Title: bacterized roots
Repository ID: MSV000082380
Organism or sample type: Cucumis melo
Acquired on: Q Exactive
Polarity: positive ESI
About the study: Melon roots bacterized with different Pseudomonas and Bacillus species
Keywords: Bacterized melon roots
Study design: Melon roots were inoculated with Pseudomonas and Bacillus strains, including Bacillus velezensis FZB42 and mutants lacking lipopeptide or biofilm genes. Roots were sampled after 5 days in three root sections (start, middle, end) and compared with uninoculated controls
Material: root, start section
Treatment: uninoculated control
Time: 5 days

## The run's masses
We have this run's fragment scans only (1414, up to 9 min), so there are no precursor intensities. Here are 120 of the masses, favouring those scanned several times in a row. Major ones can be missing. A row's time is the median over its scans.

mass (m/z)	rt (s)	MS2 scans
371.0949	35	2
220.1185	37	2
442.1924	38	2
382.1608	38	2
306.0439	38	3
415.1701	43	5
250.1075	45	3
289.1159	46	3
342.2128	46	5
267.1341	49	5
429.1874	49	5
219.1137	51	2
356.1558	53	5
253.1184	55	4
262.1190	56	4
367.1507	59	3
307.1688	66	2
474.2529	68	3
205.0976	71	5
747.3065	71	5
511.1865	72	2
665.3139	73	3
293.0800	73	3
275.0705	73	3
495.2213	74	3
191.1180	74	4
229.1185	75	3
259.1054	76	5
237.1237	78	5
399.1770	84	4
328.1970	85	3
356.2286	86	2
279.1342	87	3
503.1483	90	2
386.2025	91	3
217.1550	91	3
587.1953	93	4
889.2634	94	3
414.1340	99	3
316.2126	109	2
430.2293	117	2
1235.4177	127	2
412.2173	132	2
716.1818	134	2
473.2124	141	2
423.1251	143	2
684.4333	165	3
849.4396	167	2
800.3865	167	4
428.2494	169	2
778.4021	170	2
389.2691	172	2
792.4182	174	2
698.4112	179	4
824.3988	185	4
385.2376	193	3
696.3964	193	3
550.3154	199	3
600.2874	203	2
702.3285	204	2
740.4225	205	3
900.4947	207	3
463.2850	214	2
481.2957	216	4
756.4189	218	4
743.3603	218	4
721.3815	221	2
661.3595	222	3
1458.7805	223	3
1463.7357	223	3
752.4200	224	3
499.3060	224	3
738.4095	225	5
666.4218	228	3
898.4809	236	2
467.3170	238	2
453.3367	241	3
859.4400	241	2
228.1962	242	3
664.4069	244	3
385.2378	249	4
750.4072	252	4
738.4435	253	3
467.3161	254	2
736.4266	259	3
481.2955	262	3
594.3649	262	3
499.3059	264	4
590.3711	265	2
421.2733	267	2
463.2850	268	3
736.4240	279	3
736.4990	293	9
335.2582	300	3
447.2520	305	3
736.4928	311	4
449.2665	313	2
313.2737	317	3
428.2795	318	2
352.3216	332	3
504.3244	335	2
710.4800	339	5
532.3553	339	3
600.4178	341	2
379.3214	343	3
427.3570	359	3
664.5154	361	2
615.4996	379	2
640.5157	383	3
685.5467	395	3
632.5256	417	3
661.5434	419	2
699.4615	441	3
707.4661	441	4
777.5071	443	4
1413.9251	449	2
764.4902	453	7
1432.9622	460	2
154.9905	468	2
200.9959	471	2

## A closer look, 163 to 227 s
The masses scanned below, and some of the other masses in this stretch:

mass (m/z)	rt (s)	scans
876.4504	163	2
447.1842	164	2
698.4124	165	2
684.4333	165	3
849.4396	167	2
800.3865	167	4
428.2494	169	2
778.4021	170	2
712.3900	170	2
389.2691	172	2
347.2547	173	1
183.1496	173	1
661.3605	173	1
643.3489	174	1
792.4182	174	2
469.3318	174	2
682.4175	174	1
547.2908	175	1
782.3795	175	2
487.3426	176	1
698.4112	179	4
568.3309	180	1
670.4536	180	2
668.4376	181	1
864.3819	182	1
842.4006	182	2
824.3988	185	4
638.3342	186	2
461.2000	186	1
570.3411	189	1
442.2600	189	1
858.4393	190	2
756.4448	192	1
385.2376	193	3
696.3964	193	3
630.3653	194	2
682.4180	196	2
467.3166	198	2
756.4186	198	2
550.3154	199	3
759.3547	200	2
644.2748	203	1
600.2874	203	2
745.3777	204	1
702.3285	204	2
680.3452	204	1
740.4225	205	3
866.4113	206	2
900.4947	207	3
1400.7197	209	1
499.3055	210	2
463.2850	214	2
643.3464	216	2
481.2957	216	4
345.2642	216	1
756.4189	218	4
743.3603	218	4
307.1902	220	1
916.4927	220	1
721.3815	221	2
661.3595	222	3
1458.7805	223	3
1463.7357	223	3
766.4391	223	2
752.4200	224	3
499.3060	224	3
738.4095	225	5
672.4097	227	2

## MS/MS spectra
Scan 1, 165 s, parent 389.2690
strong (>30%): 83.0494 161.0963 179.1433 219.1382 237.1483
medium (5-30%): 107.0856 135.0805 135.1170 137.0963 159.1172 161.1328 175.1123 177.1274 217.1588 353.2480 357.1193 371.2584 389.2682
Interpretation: Ion formula C24H37O4+; adduct and structure open.
Peaks: 83.0494 C5H7O+ | 107.0856 C8H11+ | 135.0805 C9H11O+ | 135.1170 C10H15+ | 137.0963 C9H13O+ | 159.1172 C12H15+ | 161.0963 C11H13O+ | 161.1328 C12H17+ | 175.1123 C12H15O+ | 177.1274 C12H17O+ | 179.1433 C12H19O+ | 217.1588 C15H21O+ | 219.1382 C14H19O2+ | 237.1483 C14H21O3+ | 353.2480 C24H33O2+ loss of 2 H2O | 371.2584 C24H35O3+ loss of H2O | 389.2682 C24H37O4+ precursor

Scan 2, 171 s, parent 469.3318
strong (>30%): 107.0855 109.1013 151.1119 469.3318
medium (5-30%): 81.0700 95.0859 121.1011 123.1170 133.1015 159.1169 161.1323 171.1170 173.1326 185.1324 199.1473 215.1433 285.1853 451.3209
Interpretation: Ion formula C30H45O4+; adduct and structure open.
Peaks: 81.0700 C6H9+ | 95.0859 C7H11+ | 107.0855 C8H11+ | 109.1013 C8H13+ | 123.1170 C9H15+ | 133.1015 C10H13+ | 151.1119 C10H15O+ | 159.1169 C12H15+ | 161.1323 C12H17+ | 171.1170 C13H15+ | 173.1326 C13H17+ | 185.1324 C14H17+ | 215.1433 C15H19O+ | 285.1853 C19H25O2+ | 451.3209 C30H43O3+ loss of H2O | 469.3318 C30H45O4+ precursor

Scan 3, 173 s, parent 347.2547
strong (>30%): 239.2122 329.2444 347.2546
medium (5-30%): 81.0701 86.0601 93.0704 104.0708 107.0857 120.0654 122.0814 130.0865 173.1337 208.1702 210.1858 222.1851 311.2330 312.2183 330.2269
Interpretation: Level 4: C17H35N2O5+.
Peaks: 81.0701 C6H9+ | 86.0601 C4H8NO+ | 93.0704 C7H9+ | 104.0708 C4H10NO2+ | 107.0857 C8H11+ | 120.0654 C4H10NO3+ | 122.0814 C4H12NO3+ | 130.0865 C6H12NO2+ | 210.1858 C13H24NO+ | 222.1851 C14H24NO+ | 239.2122 C14H27N2O+ | 311.2330 C17H31N2O3+ loss of 2 H2O | 312.2183 C17H30NO4+ loss of H2O + NH3 | 329.2444 C17H33N2O4+ loss of H2O | 330.2269 C17H32NO5+ loss of NH3 | 347.2546 C17H35N2O5+ precursor

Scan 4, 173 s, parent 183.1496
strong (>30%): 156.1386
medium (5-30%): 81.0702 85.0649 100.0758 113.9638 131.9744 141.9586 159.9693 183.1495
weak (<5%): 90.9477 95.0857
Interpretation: Ion C10H19N2O+, likely [M+H]+ of C10H18N2O; structure open.
Peaks: 81.0702 C6H9+ | 85.0649 C5H9O+ loss of C5H10N2 | 95.0857 C7H11+ loss of C3H8N2O | 100.0758 C5H10NO+ loss of C5H9N | 156.1386 C9H18NO+ loss of HCN | 183.1495 C10H19N2O+ precursor

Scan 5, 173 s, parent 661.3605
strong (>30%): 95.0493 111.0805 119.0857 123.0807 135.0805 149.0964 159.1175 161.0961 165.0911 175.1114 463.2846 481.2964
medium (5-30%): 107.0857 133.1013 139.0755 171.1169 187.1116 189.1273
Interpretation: Ion formula C36H53O11+; adduct and structure open.
Peaks: 95.0493 C6H7O+ | 107.0857 C8H11+ | 111.0805 C7H11O+ | 119.0857 C9H11+ | 123.0807 C8H11O+ | 133.1013 C10H13+ | 135.0805 C9H11O+ | 139.0755 C8H11O2+ | 149.0964 C10H13O+ | 159.1175 C12H15+ | 161.0961 C11H13O+ | 165.0911 C10H13O2+ | 171.1169 C13H15+ | 175.1114 C12H15O+ | 187.1116 C13H15O+ | 189.1273 C13H17O+ | 463.2846 C30H39O4+ | 481.2964 C30H41O5+

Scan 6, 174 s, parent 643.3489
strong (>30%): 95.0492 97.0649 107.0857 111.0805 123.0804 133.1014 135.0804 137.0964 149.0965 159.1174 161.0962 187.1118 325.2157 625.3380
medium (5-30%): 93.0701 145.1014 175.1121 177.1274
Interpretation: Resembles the [M+H-2H2O]+ spectrum of 3-Epi-Isocucurbitacin D (CC(C)(O)C=CC(=O)C(C)(O)C1C(O)CC2(C)C3CC=C4C(CC(=O)C(O)C4(C)C)C3(C)C(=O)CC12C, m/z 481.2949); the precursor differs by +C6H10O5. Ion formula C36H51O10+. Treat the relationship as a lead only.
Peaks: 93.0701 C7H9+ | 95.0492 C6H7O+ | 97.0649 C6H9O+ | 107.0857 C8H11+ | 111.0805 C7H11O+ | 123.0804 C8H11O+ | 133.1014 C10H13+ | 135.0804 C9H11O+ | 137.0964 C9H13O+ | 145.1014 C11H13+ | 149.0965 C10H13O+ | 159.1174 C12H15+ | 161.0962 C11H13O+ | 175.1121 C12H15O+ | 177.1274 C12H17O+ | 187.1118 C13H15O+ | 625.3380 C36H49O9+ loss of H2O

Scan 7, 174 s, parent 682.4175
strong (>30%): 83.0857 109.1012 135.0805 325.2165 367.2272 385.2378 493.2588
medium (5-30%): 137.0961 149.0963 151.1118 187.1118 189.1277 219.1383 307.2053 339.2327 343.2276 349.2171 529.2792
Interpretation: Ion C36H60NO11+, likely [M+NH4]+ of C36H56O11; structure open.
Peaks: 83.0857 C6H11+ | 109.1012 C8H13+ | 135.0805 C9H11O+ | 137.0961 C9H13O+ | 149.0963 C10H13O+ | 151.1118 C10H15O+ | 187.1118 C13H15O+ | 189.1277 C13H17O+ | 219.1383 C14H19O2+ | 307.2053 C22H27O+ | 325.2165 C22H29O2+ | 339.2327 C23H31O2+ | 343.2276 C22H31O3+ | 349.2171 C24H29O2+ | 367.2272 C24H31O3+ | 385.2378 C24H33O4+

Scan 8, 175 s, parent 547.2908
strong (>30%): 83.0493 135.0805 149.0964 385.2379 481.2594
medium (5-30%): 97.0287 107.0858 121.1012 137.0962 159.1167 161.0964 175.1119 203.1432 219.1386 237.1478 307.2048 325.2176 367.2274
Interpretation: Ion formula C30H43O9+; adduct and structure open.
Peaks: 83.0493 C5H7O+ | 97.0287 C5H5O2+ | 107.0858 C8H11+ | 135.0805 C9H11O+ | 137.0962 C9H13O+ | 149.0964 C10H13O+ | 159.1167 C12H15+ | 161.0964 C11H13O+ | 175.1119 C12H15O+ | 203.1432 C14H19O+ | 219.1386 C14H19O2+ | 237.1478 C14H21O3+ | 307.2048 C22H27O+ | 325.2176 C22H29O2+ | 367.2274 C24H31O3+ | 385.2379 C24H33O4+ | 481.2594 C29H37O6+

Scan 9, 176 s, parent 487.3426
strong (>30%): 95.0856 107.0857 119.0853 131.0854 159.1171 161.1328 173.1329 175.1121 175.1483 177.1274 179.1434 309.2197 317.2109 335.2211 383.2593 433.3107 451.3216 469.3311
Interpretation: Ion formula C30H47O5+; adduct and structure open.
Peaks: 95.0856 C7H11+ | 107.0857 C8H11+ | 119.0853 C9H11+ | 131.0854 C10H11+ | 159.1171 C12H15+ | 161.1328 C12H17+ | 173.1329 C13H17+ | 175.1121 C12H15O+ | 175.1483 C13H19+ | 177.1274 C12H17O+ | 179.1434 C12H19O+ | 317.2109 C20H29O3+ | 335.2211 C20H31O4+ | 383.2593 C25H35O3+ | 433.3107 C30H41O2+ loss of 3 H2O | 451.3216 C30H43O3+ loss of 2 H2O | 469.3311 C30H45O4+ loss of H2O

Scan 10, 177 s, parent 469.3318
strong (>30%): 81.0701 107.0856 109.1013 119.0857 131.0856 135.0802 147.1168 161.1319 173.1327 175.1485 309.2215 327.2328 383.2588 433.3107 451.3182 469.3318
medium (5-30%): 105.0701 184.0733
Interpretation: Ion formula C30H45O4+; adduct and structure open.
Peaks: 81.0701 C6H9+ | 105.0701 C8H9+ | 107.0856 C8H11+ | 109.1013 C8H13+ | 119.0857 C9H11+ | 131.0856 C10H11+ | 135.0802 C9H11O+ | 147.1168 C11H15+ | 161.1319 C12H17+ | 173.1327 C13H17+ | 175.1485 C13H19+ | 309.2215 C22H29O+ | 327.2328 C22H31O2+ | 383.2588 C25H35O3+ loss of C5H10O | 433.3107 C30H41O2+ loss of 2 H2O | 469.3318 C30H45O4+ precursor

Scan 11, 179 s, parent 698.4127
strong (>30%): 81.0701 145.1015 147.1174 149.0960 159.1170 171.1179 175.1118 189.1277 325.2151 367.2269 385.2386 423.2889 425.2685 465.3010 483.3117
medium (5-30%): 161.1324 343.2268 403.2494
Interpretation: Ion C36H60NO12+, likely [M+NH4]+ of C36H56O12; structure open. Likely class: Steroids and steroid derivatives.
Peaks: 81.0701 C6H9+ | 145.1015 C11H13+ | 147.1174 C11H15+ | 149.0960 C10H13O+ | 159.1170 C12H15+ | 161.1324 C12H17+ | 171.1179 C13H15+ | 175.1118 C12H15O+ | 189.1277 C13H17O+ | 325.2151 C22H29O2+ | 343.2268 C22H31O3+ | 367.2269 C24H31O3+ | 385.2386 C24H33O4+ | 403.2494 C24H35O5+
Candidates for C36H56O12 [M+NH4]+, with the chance of each: CC(=CC1CC(C)(O)C2C(CC3(C)C4C(O)C=C5C(CC(OC6OC(CO)C(O)C(O)C6O)C(O)C5(C)C)C4(C)C(=O)CC23C)O1)CO 7% | CC(C)(O)C=CC(O)C(C)(O)C1C(O)CC2(C)C3CC=C4C(CC(OC5OC(CO)C(O)C(O)C5O)C(=O)C4(C)C)C3(C)C(=O)CC12C (in silico) 6% | none of these 87%

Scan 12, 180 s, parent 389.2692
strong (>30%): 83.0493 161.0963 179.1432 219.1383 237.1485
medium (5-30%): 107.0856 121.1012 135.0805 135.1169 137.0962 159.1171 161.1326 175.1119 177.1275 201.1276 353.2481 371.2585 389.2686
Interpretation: Ion formula C24H37O4+; adduct and structure open.
Peaks: 83.0493 C5H7O+ | 107.0856 C8H11+ | 135.0805 C9H11O+ | 135.1169 C10H15+ | 137.0962 C9H13O+ | 159.1171 C12H15+ | 161.0963 C11H13O+ | 161.1326 C12H17+ | 175.1119 C12H15O+ | 177.1275 C12H17O+ | 179.1432 C12H19O+ | 201.1276 C14H17O+ | 219.1383 C14H19O2+ | 237.1485 C14H21O3+ | 353.2481 C24H33O2+ loss of 2 H2O | 371.2585 C24H35O3+ loss of H2O | 389.2686 C24H37O4+ precursor

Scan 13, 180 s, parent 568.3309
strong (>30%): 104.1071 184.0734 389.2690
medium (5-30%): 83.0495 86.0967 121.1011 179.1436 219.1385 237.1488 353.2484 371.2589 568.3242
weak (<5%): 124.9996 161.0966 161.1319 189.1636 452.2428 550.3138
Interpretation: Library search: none. No formula scored well. By mass alone: 104.1071 C5H14NO+, 86.0967 C5H12N+, 83.0495 C5H7O+. Commonly read as 104.1071 (choline), though other structures fit.

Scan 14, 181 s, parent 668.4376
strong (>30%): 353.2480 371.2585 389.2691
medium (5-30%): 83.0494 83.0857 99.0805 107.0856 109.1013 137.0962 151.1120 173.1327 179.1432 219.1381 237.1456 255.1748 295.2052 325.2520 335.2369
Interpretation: Ion C36H62NO10+, likely [M+NH4]+ of C36H58O10; structure open.
Peaks: 83.0494 C5H7O+ | 83.0857 C6H11+ | 99.0805 C6H11O+ | 107.0856 C8H11+ | 109.1013 C8H13+ | 137.0962 C9H13O+ | 151.1120 C10H15O+ | 173.1327 C13H17+ | 179.1432 C12H19O+ | 219.1381 C14H19O2+ | 255.1748 C18H23O+ | 295.2052 C21H27O+ | 325.2520 C23H33O+ | 335.2369 C24H31O+ | 353.2480 C24H33O2+ | 371.2585 C24H35O3+ | 389.2691 C24H37O4+

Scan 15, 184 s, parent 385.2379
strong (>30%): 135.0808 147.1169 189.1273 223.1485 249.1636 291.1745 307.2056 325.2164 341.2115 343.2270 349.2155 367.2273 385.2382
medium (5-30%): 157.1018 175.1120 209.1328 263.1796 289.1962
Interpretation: Ion formula C24H33O4+; adduct and structure open.
Peaks: 135.0808 C9H11O+ | 147.1169 C11H15+ | 157.1018 C12H13+ | 175.1120 C12H15O+ | 189.1273 C13H17O+ | 209.1328 C16H17+ | 223.1485 C17H19+ | 249.1636 C19H21+ | 263.1796 C20H23+ | 289.1962 C22H25+ | 291.1745 C21H23O+ | 307.2056 C22H27O+ loss of C2H6O3 | 325.2164 C22H29O2+ loss of C2H4O2 | 341.2115 C22H29O3+ loss of C2H4O | 343.2270 C22H31O3+ loss of C2H2O | 349.2155 C24H29O2+ loss of 2 H2O | 367.2273 C24H31O3+ loss of H2O | 385.2382 C24H33O4+ precursor

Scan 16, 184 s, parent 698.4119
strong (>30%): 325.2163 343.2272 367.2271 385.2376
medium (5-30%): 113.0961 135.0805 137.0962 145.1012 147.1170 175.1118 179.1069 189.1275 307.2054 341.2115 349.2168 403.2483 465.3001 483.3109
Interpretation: Ion C36H60NO12+, likely [M+NH4]+ of C36H56O12; structure open. Likely class: Steroids and steroid derivatives.
Peaks: 113.0961 C7H13O+ | 135.0805 C9H11O+ | 137.0962 C9H13O+ | 145.1012 C11H13+ | 147.1170 C11H15+ | 175.1118 C12H15O+ | 179.1069 C11H15O2+ | 189.1275 C13H17O+ | 307.2054 C22H27O+ | 325.2163 C22H29O2+ | 341.2115 C22H29O3+ | 343.2272 C22H31O3+ | 349.2168 C24H29O2+ | 367.2271 C24H31O3+ | 385.2376 C24H33O4+ | 403.2483 C24H35O5+
Candidates for C36H56O12 [M+NH4]+, with the chance of each: CC(C)(O)C=CC(O)C(C)(O)C1C(O)CC2(C)C3CC=C4C(CC(OC5OC(CO)C(O)C(O)C5O)C(=O)C4(C)C)C3(C)C(=O)CC12C (in silico) 11% | CC1(C)C(=O)C(OC2OC(CO)C(O)C(O)C2O)CC2C1=CCC1C2(C)C(=O)CC2(C)C(C3(C)OC(C(C)(C)O)CC3O)C(O)CC12C 6% | CC(=CC1CC(C)(O)C2C(CC3(C)C4C(O)C=C5C(CC(OC6OC(CO)C(O)C(O)C6O)C(O)C5(C)C)C4(C)C(=O)CC23C)O1)CO 4% | none of these 79%

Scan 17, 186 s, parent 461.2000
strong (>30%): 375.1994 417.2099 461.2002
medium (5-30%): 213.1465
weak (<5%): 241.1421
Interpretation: Tentative composition C19H34NaO11+.
Peaks: 213.1465 C10H22NaO3+ | 375.1994 C16H32NaO8+ loss of C3H2O3 | 417.2099 C18H34NaO9+ loss of CO2 | 461.2002 C19H34NaO11+ precursor

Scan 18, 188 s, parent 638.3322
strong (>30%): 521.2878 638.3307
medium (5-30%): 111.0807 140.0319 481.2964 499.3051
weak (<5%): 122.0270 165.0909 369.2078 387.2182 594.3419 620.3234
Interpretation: Ion C35H43F3N5O3+; neutral C35H42F3N5O3, RDBE 16; structure open.
Peaks: 111.0807 C7H11O+ | 140.0319 C4H5F3NO+ | 499.3051 C29H38F3N4+ | 594.3419 C34H43F3N5O+ loss of CO2 | 620.3234 C35H41F3N5O2+ loss of H2O | 638.3307 C35H43F3N5O3+ precursor

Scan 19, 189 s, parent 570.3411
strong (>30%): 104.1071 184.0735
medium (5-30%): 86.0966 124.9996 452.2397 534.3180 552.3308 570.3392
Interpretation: A weak lead: LPC 18:1;O3, C26H52NO10P, [M+H]+.
Peaks: 86.0966 C5H12N+ | 104.1071 C5H14NO+ | 124.9996 C2H6O4P+ | 184.0735 C5H15NO4P+ | 452.2397 C20H39NO8P+ | 534.3180 C26H49NO8P+ loss of 2 H2O | 552.3308 C26H51NO9P+ loss of H2O | 570.3392 C26H53NO10P+ precursor

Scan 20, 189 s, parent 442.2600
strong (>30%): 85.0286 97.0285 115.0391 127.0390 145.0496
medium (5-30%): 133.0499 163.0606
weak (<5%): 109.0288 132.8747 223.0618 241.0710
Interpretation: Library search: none. Ranked ion formulas (unconfirmed): C26H36NO5+ 0.89. Assuming C26H36NO5+: assigned ions: 163.0606 C6H11O5+, 145.0496 C6H9O4+, 133.0499 C5H9O4+, 127.0390 C6H7O3+, 115.0391 C5H7O3+, 109.0288 C6H5O2+, 97.0285 C5H5O2+, 85.0286 C4H5O2+.

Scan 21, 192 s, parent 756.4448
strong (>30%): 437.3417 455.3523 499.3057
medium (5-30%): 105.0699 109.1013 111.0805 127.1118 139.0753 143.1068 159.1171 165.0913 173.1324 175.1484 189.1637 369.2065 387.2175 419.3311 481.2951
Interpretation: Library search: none. Ranked ion formulas (unconfirmed): C39H67NO11P+ 0.23. By mass alone: 173.1324 C13H17+, 159.1171 C12H15+, 143.1068 C8H15O2+, 127.1118 C8H15O+, 111.0805 C7H11O+, 109.1013 C8H13+, 105.0699 C8H9+.

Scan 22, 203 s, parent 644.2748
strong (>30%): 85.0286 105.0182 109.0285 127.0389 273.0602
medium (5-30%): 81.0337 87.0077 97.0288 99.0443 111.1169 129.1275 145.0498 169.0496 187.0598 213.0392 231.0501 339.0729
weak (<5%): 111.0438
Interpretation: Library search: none. Ranked ion formulas (unconfirmed): C30H46NO12S+ 0.59. Assuming C30H46NO12S+: assigned ions: 273.0602 C11H13O8+, 231.0501 C9H11O7+, 213.0392 C9H9O6+, 187.0598 C8H11O5+, 169.0496 C8H9O4+, 145.0498 C6H9O4+, 129.1275 C8H17O+, 127.0389 C6H7O3+, 111.1169 C8H15+, 111.0438 C6H7O2+, 109.0285 C6H5O2+, 105.0182 C3H5O4+, 99.0443 C5H7O2+, 97.0288 C5H5O2+, 87.0077 C3H3O3+, 85.0286 C4H5O2+, 81.0337 C5H5O+.

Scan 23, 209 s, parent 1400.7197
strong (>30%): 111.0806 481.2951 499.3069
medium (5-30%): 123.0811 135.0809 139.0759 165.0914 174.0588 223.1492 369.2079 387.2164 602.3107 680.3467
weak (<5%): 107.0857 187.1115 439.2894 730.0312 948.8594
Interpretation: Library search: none. No formula scored well. By mass alone: 139.0759 C8H11O2+, 135.0809 C9H11O+, 123.0811 C8H11O+, 111.0806 C7H11O+.

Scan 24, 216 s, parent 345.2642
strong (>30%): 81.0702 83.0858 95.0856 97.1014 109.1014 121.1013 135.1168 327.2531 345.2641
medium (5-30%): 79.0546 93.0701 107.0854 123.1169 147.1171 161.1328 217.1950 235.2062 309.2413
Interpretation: A weak lead: MG 16:1;O, C19H36O5, [M+H]+.
Peaks: 79.0546 C6H7+ | 81.0702 C6H9+ | 83.0858 C6H11+ | 93.0701 C7H9+ | 95.0856 C7H11+ | 97.1014 C7H13+ | 107.0854 C8H11+ | 109.1014 C8H13+ | 123.1169 C9H15+ | 135.1168 C10H15+ | 147.1171 C11H15+ | 161.1328 C12H17+ | 217.1950 C16H25+ | 235.2062 C16H27O+ | 327.2531 C19H35O4+ loss of H2O | 345.2641 C19H37O5+ precursor

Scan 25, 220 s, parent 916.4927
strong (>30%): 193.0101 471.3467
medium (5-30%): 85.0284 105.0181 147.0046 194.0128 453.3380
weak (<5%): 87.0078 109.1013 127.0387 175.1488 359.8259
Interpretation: Ion C45H74NO18+, likely [M+NH4]+ of C45H70O18; structure open. Some main peaks are unassigned, so the spectrum may be mixed.

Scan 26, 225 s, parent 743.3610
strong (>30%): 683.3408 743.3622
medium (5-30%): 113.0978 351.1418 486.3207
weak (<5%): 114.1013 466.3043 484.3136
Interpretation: [M+Na]+ of C38H56O13; a weak lead is Cucurbitacin B 2-O-beta-D-glucoside, CC(=O)OC(C)(C)C=CC(=O)C(C)(O)C1C(O)CC2(C)C3CC=C4C(CC(OC5OC(CO)C(O)C(O)C5O)C(=O)C4(C)C)C3(C)C(=O)CC12C or something close to it.
Peaks: 351.1418 C16H24NaO7+ | 683.3408 C36H52NaO11+ loss of C2H4O2 | 743.3622 C38H56NaO13+ precursor
Candidates for C38H56O13 [M+Na]+, with the chance of each: Cucurbitacin B 2-O-beta-D-glucoside, CC(=O)OC(C)(C)C=CC(=O)C(C)(O)C1C(O)CC2(C)C3CC=C4C(CC(OC5OC(CO)C(O)C(O)C5O)C(=O)C4(C)C)C3(C)C(=O)CC12C 11% | none of these 89%

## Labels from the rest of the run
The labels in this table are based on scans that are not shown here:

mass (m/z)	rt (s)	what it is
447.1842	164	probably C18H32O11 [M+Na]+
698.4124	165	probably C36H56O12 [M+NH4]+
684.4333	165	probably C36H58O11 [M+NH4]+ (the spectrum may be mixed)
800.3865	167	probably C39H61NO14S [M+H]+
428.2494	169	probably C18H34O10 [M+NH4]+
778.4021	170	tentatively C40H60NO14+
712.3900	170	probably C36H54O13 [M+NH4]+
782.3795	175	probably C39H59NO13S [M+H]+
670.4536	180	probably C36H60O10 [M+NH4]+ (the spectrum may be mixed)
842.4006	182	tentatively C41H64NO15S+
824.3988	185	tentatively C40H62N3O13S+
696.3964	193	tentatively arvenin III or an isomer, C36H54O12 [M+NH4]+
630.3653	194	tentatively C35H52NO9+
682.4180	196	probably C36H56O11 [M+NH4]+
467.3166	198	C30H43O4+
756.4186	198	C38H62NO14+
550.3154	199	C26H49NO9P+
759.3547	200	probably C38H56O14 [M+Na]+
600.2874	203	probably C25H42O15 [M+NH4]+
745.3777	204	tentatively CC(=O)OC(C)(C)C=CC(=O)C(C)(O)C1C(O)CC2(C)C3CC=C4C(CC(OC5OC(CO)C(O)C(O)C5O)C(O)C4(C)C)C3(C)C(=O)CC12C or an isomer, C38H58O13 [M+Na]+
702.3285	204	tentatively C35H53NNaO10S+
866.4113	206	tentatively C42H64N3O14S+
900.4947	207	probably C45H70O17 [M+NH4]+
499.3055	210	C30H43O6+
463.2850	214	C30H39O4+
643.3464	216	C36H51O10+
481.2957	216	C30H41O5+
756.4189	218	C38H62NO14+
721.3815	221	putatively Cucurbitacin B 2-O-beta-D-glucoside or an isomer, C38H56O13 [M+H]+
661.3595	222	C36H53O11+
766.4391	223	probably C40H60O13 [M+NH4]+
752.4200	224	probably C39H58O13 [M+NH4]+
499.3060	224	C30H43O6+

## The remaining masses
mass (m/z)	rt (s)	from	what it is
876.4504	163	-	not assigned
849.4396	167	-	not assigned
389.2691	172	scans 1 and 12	C24H37O4+
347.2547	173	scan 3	C17H35N2O5+
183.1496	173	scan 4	probably C10H18N2O [M+H]+
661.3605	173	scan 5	C36H53O11+
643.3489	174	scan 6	C36H51O10+
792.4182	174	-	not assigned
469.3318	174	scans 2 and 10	C30H45O4+
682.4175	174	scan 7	probably C36H56O11 [M+NH4]+
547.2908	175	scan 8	C30H43O9+
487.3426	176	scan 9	C30H47O5+
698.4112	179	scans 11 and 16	probably C36H56O12 [M+NH4]+
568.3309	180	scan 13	not assigned
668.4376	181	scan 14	probably C36H58O10 [M+NH4]+
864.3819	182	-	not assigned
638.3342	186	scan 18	C35H43F3N5O3+
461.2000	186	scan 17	tentatively C19H34NaO11+
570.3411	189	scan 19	tentatively LPC 18:1;O3, C26H52NO10P [M+H]+
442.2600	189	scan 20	not assigned
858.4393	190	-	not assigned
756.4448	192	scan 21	not assigned
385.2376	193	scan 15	C24H33O4+
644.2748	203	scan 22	not assigned
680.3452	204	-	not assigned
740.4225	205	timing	probably [M+NH4]+ of the molecule that gives 745.3777 (C38H58O13)
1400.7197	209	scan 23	not assigned
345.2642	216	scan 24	tentatively MG 16:1;O, C19H36O5 [M+H]+
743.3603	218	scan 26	tentatively Cucurbitacin B 2-O-beta-D-glucoside or an isomer, C38H56O13 [M+Na]+
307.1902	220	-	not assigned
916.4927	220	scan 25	probably C45H70O18 [M+NH4]+ (the spectrum may be mixed)
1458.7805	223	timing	probably [2M+NH4]+ of the molecule that gives 721.3815 (putatively Cucurbitacin B 2-O-beta-D-glucoside or an isomer)
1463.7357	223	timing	probably [2M+Na]+ of the molecule that gives 721.3815 (putatively Cucurbitacin B 2-O-beta-D-glucoside or an isomer)
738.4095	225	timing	probably [M+NH4]+ of the molecule that gives 721.3815 (putatively Cucurbitacin B 2-O-beta-D-glucoside or an isomer)
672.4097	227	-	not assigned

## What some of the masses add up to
- At 204 s, 2 masses probably come from one molecule, tentatively CC(=O)OC(C)(C)C=CC(=O)C(C)(O)C1C(O)CC2(C)C3CC=C4C(CC(OC5OC(CO)C(O)C(O)C5O)C(O)C4(C)C)C3(C)C(=O)CC12C or an isomer (C38H58O13): 745.3777 [M+Na]+ and 740.4225 [M+NH4]+.
- At 221 s, 4 masses probably come from one molecule, putatively Cucurbitacin B 2-O-beta-D-glucoside or an isomer (C38H56O13): 721.3815 [M+H]+, 738.4095 [M+NH4]+, 1463.7357 [2M+Na]+ and 1458.7805 [2M+NH4]+.